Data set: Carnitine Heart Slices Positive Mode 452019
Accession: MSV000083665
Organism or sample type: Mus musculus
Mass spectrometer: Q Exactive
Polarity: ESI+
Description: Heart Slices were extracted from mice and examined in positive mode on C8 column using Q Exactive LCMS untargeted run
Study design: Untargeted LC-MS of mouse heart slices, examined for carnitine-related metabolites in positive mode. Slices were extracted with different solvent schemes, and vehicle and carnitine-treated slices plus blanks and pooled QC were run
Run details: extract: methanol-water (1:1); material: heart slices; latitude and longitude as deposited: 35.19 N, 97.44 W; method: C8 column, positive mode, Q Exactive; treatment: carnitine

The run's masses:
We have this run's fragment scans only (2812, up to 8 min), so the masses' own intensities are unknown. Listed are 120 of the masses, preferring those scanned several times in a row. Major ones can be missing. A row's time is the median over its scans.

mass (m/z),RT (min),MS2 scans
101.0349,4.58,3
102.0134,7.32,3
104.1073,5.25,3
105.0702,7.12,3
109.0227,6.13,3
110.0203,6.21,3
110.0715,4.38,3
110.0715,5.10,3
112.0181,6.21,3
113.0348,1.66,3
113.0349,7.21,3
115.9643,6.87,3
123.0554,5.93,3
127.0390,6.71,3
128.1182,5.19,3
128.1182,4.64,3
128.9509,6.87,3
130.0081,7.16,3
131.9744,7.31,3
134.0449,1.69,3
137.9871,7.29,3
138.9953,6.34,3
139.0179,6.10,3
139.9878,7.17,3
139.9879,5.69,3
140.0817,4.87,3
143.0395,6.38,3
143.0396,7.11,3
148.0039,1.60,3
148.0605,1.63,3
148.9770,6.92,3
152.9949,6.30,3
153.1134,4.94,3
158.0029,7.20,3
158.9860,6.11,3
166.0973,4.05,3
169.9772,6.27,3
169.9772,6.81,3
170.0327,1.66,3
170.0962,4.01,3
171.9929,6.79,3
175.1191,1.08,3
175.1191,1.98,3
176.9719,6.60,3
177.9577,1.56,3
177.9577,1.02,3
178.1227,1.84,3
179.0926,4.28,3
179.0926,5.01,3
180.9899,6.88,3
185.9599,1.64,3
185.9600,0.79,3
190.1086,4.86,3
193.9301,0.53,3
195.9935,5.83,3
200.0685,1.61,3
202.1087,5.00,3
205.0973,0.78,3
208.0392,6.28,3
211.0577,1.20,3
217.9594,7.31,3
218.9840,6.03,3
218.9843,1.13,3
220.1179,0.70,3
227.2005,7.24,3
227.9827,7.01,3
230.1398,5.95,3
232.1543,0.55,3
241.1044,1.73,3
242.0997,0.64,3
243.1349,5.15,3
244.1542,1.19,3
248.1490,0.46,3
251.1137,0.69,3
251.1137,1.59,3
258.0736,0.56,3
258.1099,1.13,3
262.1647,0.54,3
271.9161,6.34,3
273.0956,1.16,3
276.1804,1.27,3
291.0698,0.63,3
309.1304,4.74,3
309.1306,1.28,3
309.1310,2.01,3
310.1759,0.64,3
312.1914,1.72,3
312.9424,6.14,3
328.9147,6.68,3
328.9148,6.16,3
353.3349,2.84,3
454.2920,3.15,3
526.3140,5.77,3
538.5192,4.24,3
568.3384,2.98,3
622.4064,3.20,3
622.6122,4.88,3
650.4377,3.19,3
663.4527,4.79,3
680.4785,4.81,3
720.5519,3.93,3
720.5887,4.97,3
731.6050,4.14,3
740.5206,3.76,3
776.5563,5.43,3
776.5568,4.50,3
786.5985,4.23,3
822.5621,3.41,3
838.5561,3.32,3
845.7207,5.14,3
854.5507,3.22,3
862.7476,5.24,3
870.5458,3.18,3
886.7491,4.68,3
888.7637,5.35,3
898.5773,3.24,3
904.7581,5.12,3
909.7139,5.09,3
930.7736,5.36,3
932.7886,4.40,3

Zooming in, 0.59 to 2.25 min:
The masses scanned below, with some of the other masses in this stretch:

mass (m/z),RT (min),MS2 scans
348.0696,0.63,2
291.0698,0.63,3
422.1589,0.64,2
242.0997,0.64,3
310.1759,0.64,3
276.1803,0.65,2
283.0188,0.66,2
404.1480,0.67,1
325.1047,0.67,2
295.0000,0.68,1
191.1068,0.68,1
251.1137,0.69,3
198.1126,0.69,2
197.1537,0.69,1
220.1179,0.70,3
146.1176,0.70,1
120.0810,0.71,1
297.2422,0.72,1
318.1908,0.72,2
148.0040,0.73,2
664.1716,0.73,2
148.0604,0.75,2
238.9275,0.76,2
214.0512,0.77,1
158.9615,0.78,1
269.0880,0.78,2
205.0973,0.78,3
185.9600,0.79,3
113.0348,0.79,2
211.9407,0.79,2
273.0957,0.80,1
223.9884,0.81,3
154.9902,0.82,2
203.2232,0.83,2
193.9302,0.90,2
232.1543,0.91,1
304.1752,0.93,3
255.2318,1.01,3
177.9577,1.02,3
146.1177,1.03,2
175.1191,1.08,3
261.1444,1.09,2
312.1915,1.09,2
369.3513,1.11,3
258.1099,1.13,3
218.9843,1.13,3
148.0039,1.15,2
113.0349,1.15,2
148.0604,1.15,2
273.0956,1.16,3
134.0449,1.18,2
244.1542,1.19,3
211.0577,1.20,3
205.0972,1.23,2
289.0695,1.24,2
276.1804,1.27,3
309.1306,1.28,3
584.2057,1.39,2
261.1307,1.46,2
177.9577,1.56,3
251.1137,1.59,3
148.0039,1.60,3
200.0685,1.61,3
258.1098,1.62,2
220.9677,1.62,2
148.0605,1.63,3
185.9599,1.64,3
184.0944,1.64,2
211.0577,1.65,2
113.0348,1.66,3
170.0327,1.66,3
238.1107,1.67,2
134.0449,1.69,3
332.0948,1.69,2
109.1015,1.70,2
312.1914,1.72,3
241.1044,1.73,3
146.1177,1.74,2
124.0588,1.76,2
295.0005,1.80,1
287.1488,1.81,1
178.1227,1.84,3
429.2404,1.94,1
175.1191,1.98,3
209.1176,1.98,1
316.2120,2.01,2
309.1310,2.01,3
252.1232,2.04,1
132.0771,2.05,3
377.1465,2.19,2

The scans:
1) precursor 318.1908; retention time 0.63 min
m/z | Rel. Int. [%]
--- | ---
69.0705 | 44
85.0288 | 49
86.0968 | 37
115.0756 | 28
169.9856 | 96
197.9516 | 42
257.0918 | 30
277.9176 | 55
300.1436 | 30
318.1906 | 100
Level 3: CAR 8:1;O2 | C15H27NO6 | [M+H]+.
Peak assignments: 69.0705: C5H9+ | 85.0288: C4H5O2+ | 86.0968: C5H12N+ | 115.0756: C6H11O2+ | 318.1906: precursor

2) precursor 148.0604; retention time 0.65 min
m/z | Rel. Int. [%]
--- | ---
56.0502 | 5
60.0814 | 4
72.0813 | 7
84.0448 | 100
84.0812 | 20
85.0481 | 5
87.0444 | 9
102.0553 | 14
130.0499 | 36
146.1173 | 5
[M+H]+ of glutamic acid (C5H9NO4); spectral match. NC(CCC(=O)O)C(=O)O.
Peak assignments: 56.0502: C3H6N+ (C2H4O4 lost) | 84.0448: C4H6NO+ (CH2O2 + H2O lost) | 102.0553: C4H8NO2+ (CH2O2 lost) | 130.0499: C5H8NO3+ (H2O lost)

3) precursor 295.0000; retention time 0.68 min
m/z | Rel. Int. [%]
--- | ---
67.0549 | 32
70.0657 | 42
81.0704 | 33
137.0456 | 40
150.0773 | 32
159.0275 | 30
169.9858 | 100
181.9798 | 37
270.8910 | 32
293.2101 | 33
Fragments with one fitting formula: 81.0704 C6H9+, 70.0657 C4H8N+, 67.0549 C5H7+. Often a marker: 70.0657 (proline immonium); isomers are possible.

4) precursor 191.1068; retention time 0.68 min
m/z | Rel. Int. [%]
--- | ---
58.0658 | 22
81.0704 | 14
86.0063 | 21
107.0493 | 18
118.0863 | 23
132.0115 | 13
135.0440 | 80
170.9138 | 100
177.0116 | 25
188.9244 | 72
Best ion formula, uncertain: C12H15O2+. This ion alone may not settle the call. Much of the strong signal is not assigned to this ion.

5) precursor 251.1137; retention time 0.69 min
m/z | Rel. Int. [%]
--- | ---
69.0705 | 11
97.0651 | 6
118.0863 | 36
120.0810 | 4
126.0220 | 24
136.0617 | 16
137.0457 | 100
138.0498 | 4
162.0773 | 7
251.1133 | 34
Best ion formula, uncertain: C11H15N4O3+.
Peak assignments: 69.0705: C5H9+ | 97.0651: C6H9O+ | 118.0863: C5H12NO2+ | 120.0810: C8H10N+ | 137.0457: C5H5N4O+ | 251.1133: precursor

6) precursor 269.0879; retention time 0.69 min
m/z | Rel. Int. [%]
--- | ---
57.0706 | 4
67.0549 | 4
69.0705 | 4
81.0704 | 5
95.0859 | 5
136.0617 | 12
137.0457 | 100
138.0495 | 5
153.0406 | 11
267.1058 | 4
[M+H]+ of C10H12N4O5, probably Inosine, O=c1nc[nH]c2c1ncn2C1OC(CO)C(O)C1O.
Possible structures for C10H12N4O5 [M+H]+ (probability): 72% Inosine, O=c1nc[nH]c2c1ncn2C1OC(CO)C(O)C1O | 6% Allopurinol riboside, OCC1OC(n2ncc3c(O)ncnc32)C(O)C1O | 22% not listed
Peak assignments: 69.0705: C5H9+ | 81.0704: C6H9+ | 95.0859: C7H11+ | 136.0617: C4H10NO4+ | 137.0457: C5H5N4O+ from *n1cnc2c(=O)nc[nH]c21 | 153.0406: C5H5N4O2+

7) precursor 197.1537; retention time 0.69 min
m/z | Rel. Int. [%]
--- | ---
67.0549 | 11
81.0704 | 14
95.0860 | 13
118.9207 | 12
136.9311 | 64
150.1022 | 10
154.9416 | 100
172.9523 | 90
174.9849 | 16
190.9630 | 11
Best ion formula, uncertain: C12H21O2+. A better scan would help confirm this. Much of the strong signal is not assigned to this ion.

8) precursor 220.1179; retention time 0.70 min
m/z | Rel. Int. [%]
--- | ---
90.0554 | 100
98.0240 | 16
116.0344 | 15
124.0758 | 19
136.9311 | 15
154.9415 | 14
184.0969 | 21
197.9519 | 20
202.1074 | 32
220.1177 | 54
C9H17NO5, [M+H]+: pantothenic acid or an isomer (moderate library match). CC(C)(CO)C(O)C(=O)NCCC(=O)O.
Peak assignments: 90.0554: C3H8NO2+ | 98.0240: C4H4NO2+ | 116.0344: C4H6NO3+ | 124.0758: C7H10NO+ | 184.0969: C9H14NO3+ (2 H2O lost) | 202.1074: C9H16NO4+ (H2O lost) | 220.1177: precursor

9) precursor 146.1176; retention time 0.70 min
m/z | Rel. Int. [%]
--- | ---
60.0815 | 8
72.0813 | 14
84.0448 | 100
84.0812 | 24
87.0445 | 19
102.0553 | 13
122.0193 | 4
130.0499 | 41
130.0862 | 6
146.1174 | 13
Composition C7H16NO2+; not identified further.
Peak assignments: 60.0815: C3H10N+ (C4H6O2 lost) | 72.0813: C4H10N+ (C3H6O2 lost) | 84.0448: C4H6NO+ | 84.0812: C5H10N+ (C2H6O2 lost) | 87.0445: C4H7O2+ (C3H9N lost) | 102.0553: C4H8NO2+ (C3H8 lost) | 130.0862: C6H12NO2+ (CH4 lost) | 146.1174: precursor

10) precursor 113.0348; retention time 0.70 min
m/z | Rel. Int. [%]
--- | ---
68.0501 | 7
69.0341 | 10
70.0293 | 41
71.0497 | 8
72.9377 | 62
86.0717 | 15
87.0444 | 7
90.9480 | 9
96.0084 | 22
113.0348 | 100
Composition C4H5N2O2+; not identified further.

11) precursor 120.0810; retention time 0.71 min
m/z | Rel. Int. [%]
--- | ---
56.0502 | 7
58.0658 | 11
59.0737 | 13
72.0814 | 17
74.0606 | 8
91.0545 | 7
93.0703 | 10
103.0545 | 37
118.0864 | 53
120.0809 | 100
Composition C8H10N+; not identified further. Possibly formed in the source.

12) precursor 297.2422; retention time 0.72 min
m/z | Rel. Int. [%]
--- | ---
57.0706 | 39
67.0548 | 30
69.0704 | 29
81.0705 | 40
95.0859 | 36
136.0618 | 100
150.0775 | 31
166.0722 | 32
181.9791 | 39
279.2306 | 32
Fragments with one fitting formula: 95.0859 C7H11+, 81.0705 C6H9+, 69.0704 C5H9+, 67.0548 C5H7+, 57.0706 C4H9+.

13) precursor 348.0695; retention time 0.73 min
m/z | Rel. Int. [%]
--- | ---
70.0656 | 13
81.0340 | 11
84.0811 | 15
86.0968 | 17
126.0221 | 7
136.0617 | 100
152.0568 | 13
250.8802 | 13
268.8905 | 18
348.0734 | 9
[M+H]+ of C10H14N5O7P; probably adenosine 5'-monophosphate, Nc1ncnc2c1ncn2C1OC(COP(=O)(O)O)C(O)C1O or a near isomer.
Possible structures for C10H14N5O7P [M+H]+ (probability): 48% adenosine 5'-monophosphate, Nc1ncnc2c1ncn2C1OC(COP(=O)(O)O)C(O)C1O | 13% 3'-AMP, Nc1ncnc2c1ncn2C1OC(CO)C(OP(=O)(O)O)C1O | 9% 2'-Adenylic acid, Nc1ncnc2c1ncn2C1OC(CO)C(O)C1OP(=O)(O)O | 7% Nc1ncnc2c1ncn2C(=O)C(O)C(CO)OCP(=O)(O)O | 5% Nc1ncnc2c1ncn2C1(OCP(=O)(O)O)OCC(O)C1O | 18% not listed
Peak assignments: 70.0656: C4H8N+ | 81.0340: C5H5O+ | 84.0811: C5H10N+ | 86.0968: C5H12N+ | 152.0568: C5H6N5O+ | 348.0734: precursor

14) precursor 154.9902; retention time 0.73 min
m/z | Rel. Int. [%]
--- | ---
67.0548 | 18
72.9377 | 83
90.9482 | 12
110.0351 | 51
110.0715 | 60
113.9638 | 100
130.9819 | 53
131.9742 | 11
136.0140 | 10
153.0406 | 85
Probably not a sample metabolite as such: iron adduct ion, FeC4H7N2O+.

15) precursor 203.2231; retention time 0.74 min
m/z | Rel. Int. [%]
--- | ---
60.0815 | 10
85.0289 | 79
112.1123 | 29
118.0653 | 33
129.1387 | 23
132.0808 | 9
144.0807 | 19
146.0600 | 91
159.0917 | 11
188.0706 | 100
Composition C10H27N4+; not identified further. Much of the strong signal is not assigned to this ion.

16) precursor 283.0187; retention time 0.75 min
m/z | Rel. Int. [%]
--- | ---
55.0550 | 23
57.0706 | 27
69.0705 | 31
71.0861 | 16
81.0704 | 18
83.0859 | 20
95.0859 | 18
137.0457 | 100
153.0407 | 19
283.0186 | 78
Likely formula C6H13O9P ([M+Na]+, ion C6H13NaO9P+).
Peak assignments: 55.0550: C4H7+ | 57.0706: C4H9+ | 69.0705: C5H9+ | 137.0457: C4H9O5+ | 153.0407: C4H9O6+ | 283.0186: precursor

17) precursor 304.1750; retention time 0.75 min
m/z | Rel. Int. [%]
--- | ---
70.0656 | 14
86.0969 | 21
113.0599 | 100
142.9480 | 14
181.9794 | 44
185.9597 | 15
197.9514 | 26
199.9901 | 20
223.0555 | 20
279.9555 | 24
Composition C14H26NO6+; not identified further. Much of the strong signal is not assigned to this ion.

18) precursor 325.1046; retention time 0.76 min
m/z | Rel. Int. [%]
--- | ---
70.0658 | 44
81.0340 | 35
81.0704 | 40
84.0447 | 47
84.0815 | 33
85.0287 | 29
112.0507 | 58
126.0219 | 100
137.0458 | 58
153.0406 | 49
Fragments with one fitting formula: 112.0507 C4H6N3O+, 85.0287 C4H5O2+, 84.0815 C5H10N+, 84.0447 C4H6NO+, 81.0704 C6H9+, 81.0340 C5H5O+, 70.0658 C4H8N+. Often a marker: 84.0815 (lysine or pipecolate immonium), 84.0447 (glutamate or glutamine fragment), 70.0658 (proline immonium); isomers are possible.

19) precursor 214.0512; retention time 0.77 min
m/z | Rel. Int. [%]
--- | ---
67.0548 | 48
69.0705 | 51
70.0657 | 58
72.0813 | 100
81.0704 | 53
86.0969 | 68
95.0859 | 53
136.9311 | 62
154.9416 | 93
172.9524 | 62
Unknown.

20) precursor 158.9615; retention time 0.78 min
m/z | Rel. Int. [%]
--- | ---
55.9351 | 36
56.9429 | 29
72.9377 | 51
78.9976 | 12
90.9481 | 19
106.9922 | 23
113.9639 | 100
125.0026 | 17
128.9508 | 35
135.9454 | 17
Reads as salt cluster ion.

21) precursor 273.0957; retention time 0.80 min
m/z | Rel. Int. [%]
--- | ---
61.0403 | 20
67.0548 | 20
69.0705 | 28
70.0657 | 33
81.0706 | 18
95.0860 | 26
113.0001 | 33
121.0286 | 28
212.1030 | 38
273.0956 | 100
Fragments with one fitting formula: 95.0860 C7H11+, 81.0706 C6H9+, 70.0657 C4H8N+, 69.0705 C5H9+, 67.0548 C5H7+. Often a marker: 70.0657 (proline immonium); isomers are possible.

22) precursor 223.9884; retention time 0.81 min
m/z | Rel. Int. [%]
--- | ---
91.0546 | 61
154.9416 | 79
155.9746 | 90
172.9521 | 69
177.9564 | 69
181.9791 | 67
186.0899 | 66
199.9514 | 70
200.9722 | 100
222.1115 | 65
Reads as inorganic or metal-containing ion. A better scan would help confirm this.

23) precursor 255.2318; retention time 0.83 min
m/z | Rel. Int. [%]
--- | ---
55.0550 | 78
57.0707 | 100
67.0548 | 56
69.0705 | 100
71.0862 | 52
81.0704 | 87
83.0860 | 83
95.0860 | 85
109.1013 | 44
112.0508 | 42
Level 4: C16H31O2+.
Peak assignments: 55.0550: C4H7+ | 57.0707: C4H9+ | 67.0548: C5H7+ | 69.0705: C5H9+ | 71.0862: C5H11+ | 81.0704: C6H9+ | 83.0860: C6H11+ | 95.0860: C7H11+ | 109.1013: C8H13+

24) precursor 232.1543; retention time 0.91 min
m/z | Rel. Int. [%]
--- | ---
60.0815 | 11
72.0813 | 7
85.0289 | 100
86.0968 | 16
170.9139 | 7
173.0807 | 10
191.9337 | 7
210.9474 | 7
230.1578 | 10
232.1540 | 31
Level 3: CAR 4:0 | C11H21NO4 | [M+H]+.
Peak assignments: 60.0815: C3H10N+ | 72.0813: C4H10N+ | 85.0289: C4H5O2+ | 86.0968: C5H12N+ | 173.0807: C8H13O4+ (C3H9N lost) | 232.1540: precursor

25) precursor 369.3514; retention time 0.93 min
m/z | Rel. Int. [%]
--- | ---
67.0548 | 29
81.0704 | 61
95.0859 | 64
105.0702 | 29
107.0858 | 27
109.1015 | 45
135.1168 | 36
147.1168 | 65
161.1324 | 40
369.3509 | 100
Precursor ion composition C27H45+; no structure assigned.
Peak assignments: 67.0548: C5H7+ | 81.0704: C6H9+ | 95.0859: C7H11+ | 105.0702: C8H9+ | 107.0858: C8H11+ | 109.1015: C8H13+ | 135.1168: C10H15+ | 147.1168: C11H15+ | 161.1324: C12H17+ | 369.3509: precursor

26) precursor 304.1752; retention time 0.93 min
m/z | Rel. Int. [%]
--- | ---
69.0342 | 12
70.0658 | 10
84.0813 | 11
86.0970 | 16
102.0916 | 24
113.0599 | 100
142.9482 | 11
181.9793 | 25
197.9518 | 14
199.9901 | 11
Composition C14H26NO6+; not identified further.
Peak assignments: 69.0342: C4H5O+ | 113.0599: C6H9O2+

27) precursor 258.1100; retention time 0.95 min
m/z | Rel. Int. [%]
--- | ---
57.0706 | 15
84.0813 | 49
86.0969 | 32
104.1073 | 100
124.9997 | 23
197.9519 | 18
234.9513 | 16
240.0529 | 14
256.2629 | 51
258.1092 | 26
Composition C8H21NO6P+; not identified further.
Peak assignments: 57.0706: C4H9+ | 84.0813: C5H10N+ | 86.0969: C5H12N+ | 104.1073: C5H14NO+ | 124.9997: C2H6O4P+ | 258.1092: precursor

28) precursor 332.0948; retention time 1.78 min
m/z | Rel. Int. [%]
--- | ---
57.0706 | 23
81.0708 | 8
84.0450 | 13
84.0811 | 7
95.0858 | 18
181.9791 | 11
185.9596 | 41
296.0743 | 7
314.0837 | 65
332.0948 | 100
Best ion formula, uncertain: C11H19NNaO9+. A better scan would help confirm this.

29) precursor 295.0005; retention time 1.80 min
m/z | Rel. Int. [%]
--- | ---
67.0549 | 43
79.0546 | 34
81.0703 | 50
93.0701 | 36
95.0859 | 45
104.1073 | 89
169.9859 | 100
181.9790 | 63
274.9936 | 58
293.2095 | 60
Fragments with one fitting formula: 93.0701 C7H9+, 81.0703 C6H9+, 79.0546 C6H7+, 67.0549 C5H7+.

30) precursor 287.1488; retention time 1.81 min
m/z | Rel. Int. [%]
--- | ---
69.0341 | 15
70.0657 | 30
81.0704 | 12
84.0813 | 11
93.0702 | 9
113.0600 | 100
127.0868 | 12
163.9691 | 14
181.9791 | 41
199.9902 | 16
Fragments with one fitting formula: 127.0868 C6H11N2O+, 113.0600 C6H9O2+, 93.0702 C7H9+, 84.0813 C5H10N+, 81.0704 C6H9+, 70.0657 C4H8N+, 69.0341 C4H5O+. Often a marker: 70.0657 (proline immonium); isomers are possible.

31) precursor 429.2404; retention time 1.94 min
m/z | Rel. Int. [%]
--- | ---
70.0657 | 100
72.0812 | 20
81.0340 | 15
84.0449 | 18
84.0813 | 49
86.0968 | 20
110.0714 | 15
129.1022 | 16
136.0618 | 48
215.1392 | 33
Fragments with one fitting formula: 110.0714 C5H8N3+, 86.0968 C5H12N+, 84.0813 C5H10N+, 84.0449 C4H6NO+, 81.0340 C5H5O+, 72.0812 C4H10N+, 70.0657 C4H8N+. Often a marker: 110.0714 (histidine immonium), 84.0813 (lysine or pipecolate immonium), 84.0449 (glutamate or glutamine fragment); isomers are possible.

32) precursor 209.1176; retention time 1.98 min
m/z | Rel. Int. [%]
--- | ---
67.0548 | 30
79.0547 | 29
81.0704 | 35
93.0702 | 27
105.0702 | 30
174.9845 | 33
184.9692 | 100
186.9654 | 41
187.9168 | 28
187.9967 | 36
Fragments with one fitting formula: 105.0702 C8H9+, 93.0702 C7H9+, 81.0704 C6H9+, 79.0547 C6H7+, 67.0548 C5H7+.

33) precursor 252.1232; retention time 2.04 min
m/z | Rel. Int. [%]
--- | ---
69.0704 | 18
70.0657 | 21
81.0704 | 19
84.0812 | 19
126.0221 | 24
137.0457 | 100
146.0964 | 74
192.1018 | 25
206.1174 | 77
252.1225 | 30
Likely formula C13H17NO4 ([M+H]+, ion C13H18NO4+).
Possible structures for C13H17NO4 [M+H]+ (probability): 4% 1-methyl hydrogen 3-phenyl-2(s),2'(s)-iminodipropionate, COC(=O)C(Cc1ccccc1)NC(C)C(=O)O | 4% COC(=O)C(C)NC(Cc1ccccc1)C(=O)O (in silico) | 4% CC(CC(=O)O)NC(Cc1ccccc1)C(=O)O (in silico) | 88% not listed
Peak assignments: 69.0704: C5H9+ | 70.0657: C4H8N+ | 81.0704: C6H9+ | 84.0812: C5H10N+ | 146.0964: C10H12N+ | 192.1018: C11H14NO2+ (C2H4O2 lost) | 206.1174: C12H16NO2+ (CH2O2 lost) | 252.1225: precursor

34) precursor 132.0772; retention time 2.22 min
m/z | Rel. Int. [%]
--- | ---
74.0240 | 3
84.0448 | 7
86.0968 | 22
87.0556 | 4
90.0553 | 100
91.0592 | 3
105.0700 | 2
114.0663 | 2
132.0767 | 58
[M+H]+ of C4H9N3O2, probably Creatine, CN(CC(=O)O)C(=N)N.
Possible structures for C4H9N3O2 [M+H]+ (probability): 88% Creatine, CN(CC(=O)O)C(=N)N | 12% not listed
Peak assignments: 90.0553: C3H8NO2+ (CH2N2 lost) | 132.0767: precursor

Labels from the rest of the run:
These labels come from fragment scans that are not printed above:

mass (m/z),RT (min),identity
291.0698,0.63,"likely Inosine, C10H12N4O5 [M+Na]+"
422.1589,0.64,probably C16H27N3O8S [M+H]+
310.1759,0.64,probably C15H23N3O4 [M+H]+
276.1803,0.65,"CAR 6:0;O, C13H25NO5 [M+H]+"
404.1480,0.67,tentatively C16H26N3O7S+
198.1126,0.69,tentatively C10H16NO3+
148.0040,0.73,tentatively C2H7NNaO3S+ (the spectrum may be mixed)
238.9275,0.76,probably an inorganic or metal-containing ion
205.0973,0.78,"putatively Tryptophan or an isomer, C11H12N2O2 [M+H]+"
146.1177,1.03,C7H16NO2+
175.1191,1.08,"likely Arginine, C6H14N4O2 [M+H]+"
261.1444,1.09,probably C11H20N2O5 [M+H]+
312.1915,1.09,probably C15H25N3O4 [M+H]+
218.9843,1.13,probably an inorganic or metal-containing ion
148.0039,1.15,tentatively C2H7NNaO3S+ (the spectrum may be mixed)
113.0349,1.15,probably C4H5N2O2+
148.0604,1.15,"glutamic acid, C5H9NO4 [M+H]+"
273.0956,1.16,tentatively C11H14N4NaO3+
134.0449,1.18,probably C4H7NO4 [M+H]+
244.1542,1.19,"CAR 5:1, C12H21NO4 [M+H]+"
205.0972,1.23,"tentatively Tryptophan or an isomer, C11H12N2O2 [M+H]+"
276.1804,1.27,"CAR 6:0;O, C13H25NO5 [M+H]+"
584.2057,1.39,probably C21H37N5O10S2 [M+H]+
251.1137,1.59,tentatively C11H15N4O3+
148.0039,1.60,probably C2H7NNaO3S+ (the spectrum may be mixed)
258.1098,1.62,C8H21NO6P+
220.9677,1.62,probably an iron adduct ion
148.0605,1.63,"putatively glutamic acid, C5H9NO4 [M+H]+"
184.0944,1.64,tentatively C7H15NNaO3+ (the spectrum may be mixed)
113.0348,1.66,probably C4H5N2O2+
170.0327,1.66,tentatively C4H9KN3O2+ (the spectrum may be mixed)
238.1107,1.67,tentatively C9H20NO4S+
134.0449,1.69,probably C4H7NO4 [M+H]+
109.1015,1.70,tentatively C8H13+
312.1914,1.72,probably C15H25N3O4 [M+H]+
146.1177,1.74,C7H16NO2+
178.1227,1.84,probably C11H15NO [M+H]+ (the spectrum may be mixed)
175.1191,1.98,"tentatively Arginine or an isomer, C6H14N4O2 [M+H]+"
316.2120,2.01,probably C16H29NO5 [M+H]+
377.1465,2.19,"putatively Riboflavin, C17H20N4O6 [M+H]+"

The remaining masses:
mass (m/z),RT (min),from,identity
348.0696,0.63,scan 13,"likely adenosine 5'-monophosphate or an isomer, C10H14N5O7P [M+H]+"
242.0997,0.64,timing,probably [M+Na]+ of the molecule that gives 220.1179 (tentatively pantothenic acid or an isomer)
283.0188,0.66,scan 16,probably C6H13O9P [M+Na]+
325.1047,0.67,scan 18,no label
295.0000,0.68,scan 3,no label
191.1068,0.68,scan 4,tentatively C12H15O2+ (the spectrum may be mixed)
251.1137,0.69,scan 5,tentatively C11H15N4O3+
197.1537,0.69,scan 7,tentatively C12H21O2+ (the spectrum may be mixed)
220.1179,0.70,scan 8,"tentatively pantothenic acid or an isomer, C9H17NO5 [M+H]+"
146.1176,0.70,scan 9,C7H16NO2+
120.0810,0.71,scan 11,probably C8H10N+
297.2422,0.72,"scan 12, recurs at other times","no label (perhaps background, or a peak's tail)"
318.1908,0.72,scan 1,"CAR 8:1;O2, C15H27NO6 [M+H]+"
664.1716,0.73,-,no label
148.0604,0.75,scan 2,"putatively glutamic acid, C5H9NO4 [M+H]+"
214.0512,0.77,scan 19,no label
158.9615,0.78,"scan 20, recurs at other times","probably a salt cluster ion (perhaps background, or a peak's tail)"
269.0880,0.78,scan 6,"likely Inosine, C10H12N4O5 [M+H]+"
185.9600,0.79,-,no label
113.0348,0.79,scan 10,probably C4H5N2O2+
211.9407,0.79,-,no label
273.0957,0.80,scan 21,no label
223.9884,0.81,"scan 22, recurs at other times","probably an inorganic or metal-containing ion (perhaps background, or a peak's tail)"
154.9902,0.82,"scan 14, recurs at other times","probably an iron adduct ion (perhaps background, or a peak's tail)"
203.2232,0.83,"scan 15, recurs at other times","probably C10H27N4+ (the spectrum may be mixed) (perhaps background, or a peak's tail)"
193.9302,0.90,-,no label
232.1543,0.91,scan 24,"CAR 4:0, C11H21NO4 [M+H]+"
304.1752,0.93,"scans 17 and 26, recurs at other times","probably C14H26NO6+ (the spectrum may be mixed) (perhaps background, or a peak's tail)"
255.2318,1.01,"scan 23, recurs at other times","C16H31O2+ (perhaps background, or a peak's tail)"
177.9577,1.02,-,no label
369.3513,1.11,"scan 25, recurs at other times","C27H45+ (perhaps background, or a peak's tail)"
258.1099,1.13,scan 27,C8H21NO6P+
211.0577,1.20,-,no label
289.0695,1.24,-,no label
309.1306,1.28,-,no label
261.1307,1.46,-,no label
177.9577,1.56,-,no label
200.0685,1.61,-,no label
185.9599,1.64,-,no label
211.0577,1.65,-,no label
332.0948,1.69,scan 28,tentatively C11H19NNaO9+
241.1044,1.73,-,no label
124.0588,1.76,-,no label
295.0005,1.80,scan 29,no label
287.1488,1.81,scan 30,no label
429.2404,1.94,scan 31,no label
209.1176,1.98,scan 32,no label
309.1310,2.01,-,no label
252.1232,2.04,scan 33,probably C13H17NO4 [M+H]+
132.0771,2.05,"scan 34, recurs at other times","likely Creatine, C4H9N3O2 [M+H]+ (perhaps background, or a peak's tail)"

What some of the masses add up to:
- At 0.70 min, 2 masses probably come from one molecule, tentatively pantothenic acid or an isomer (C9H17NO5): 220.1179 [M+H]+ and 242.0997 [M+Na]+.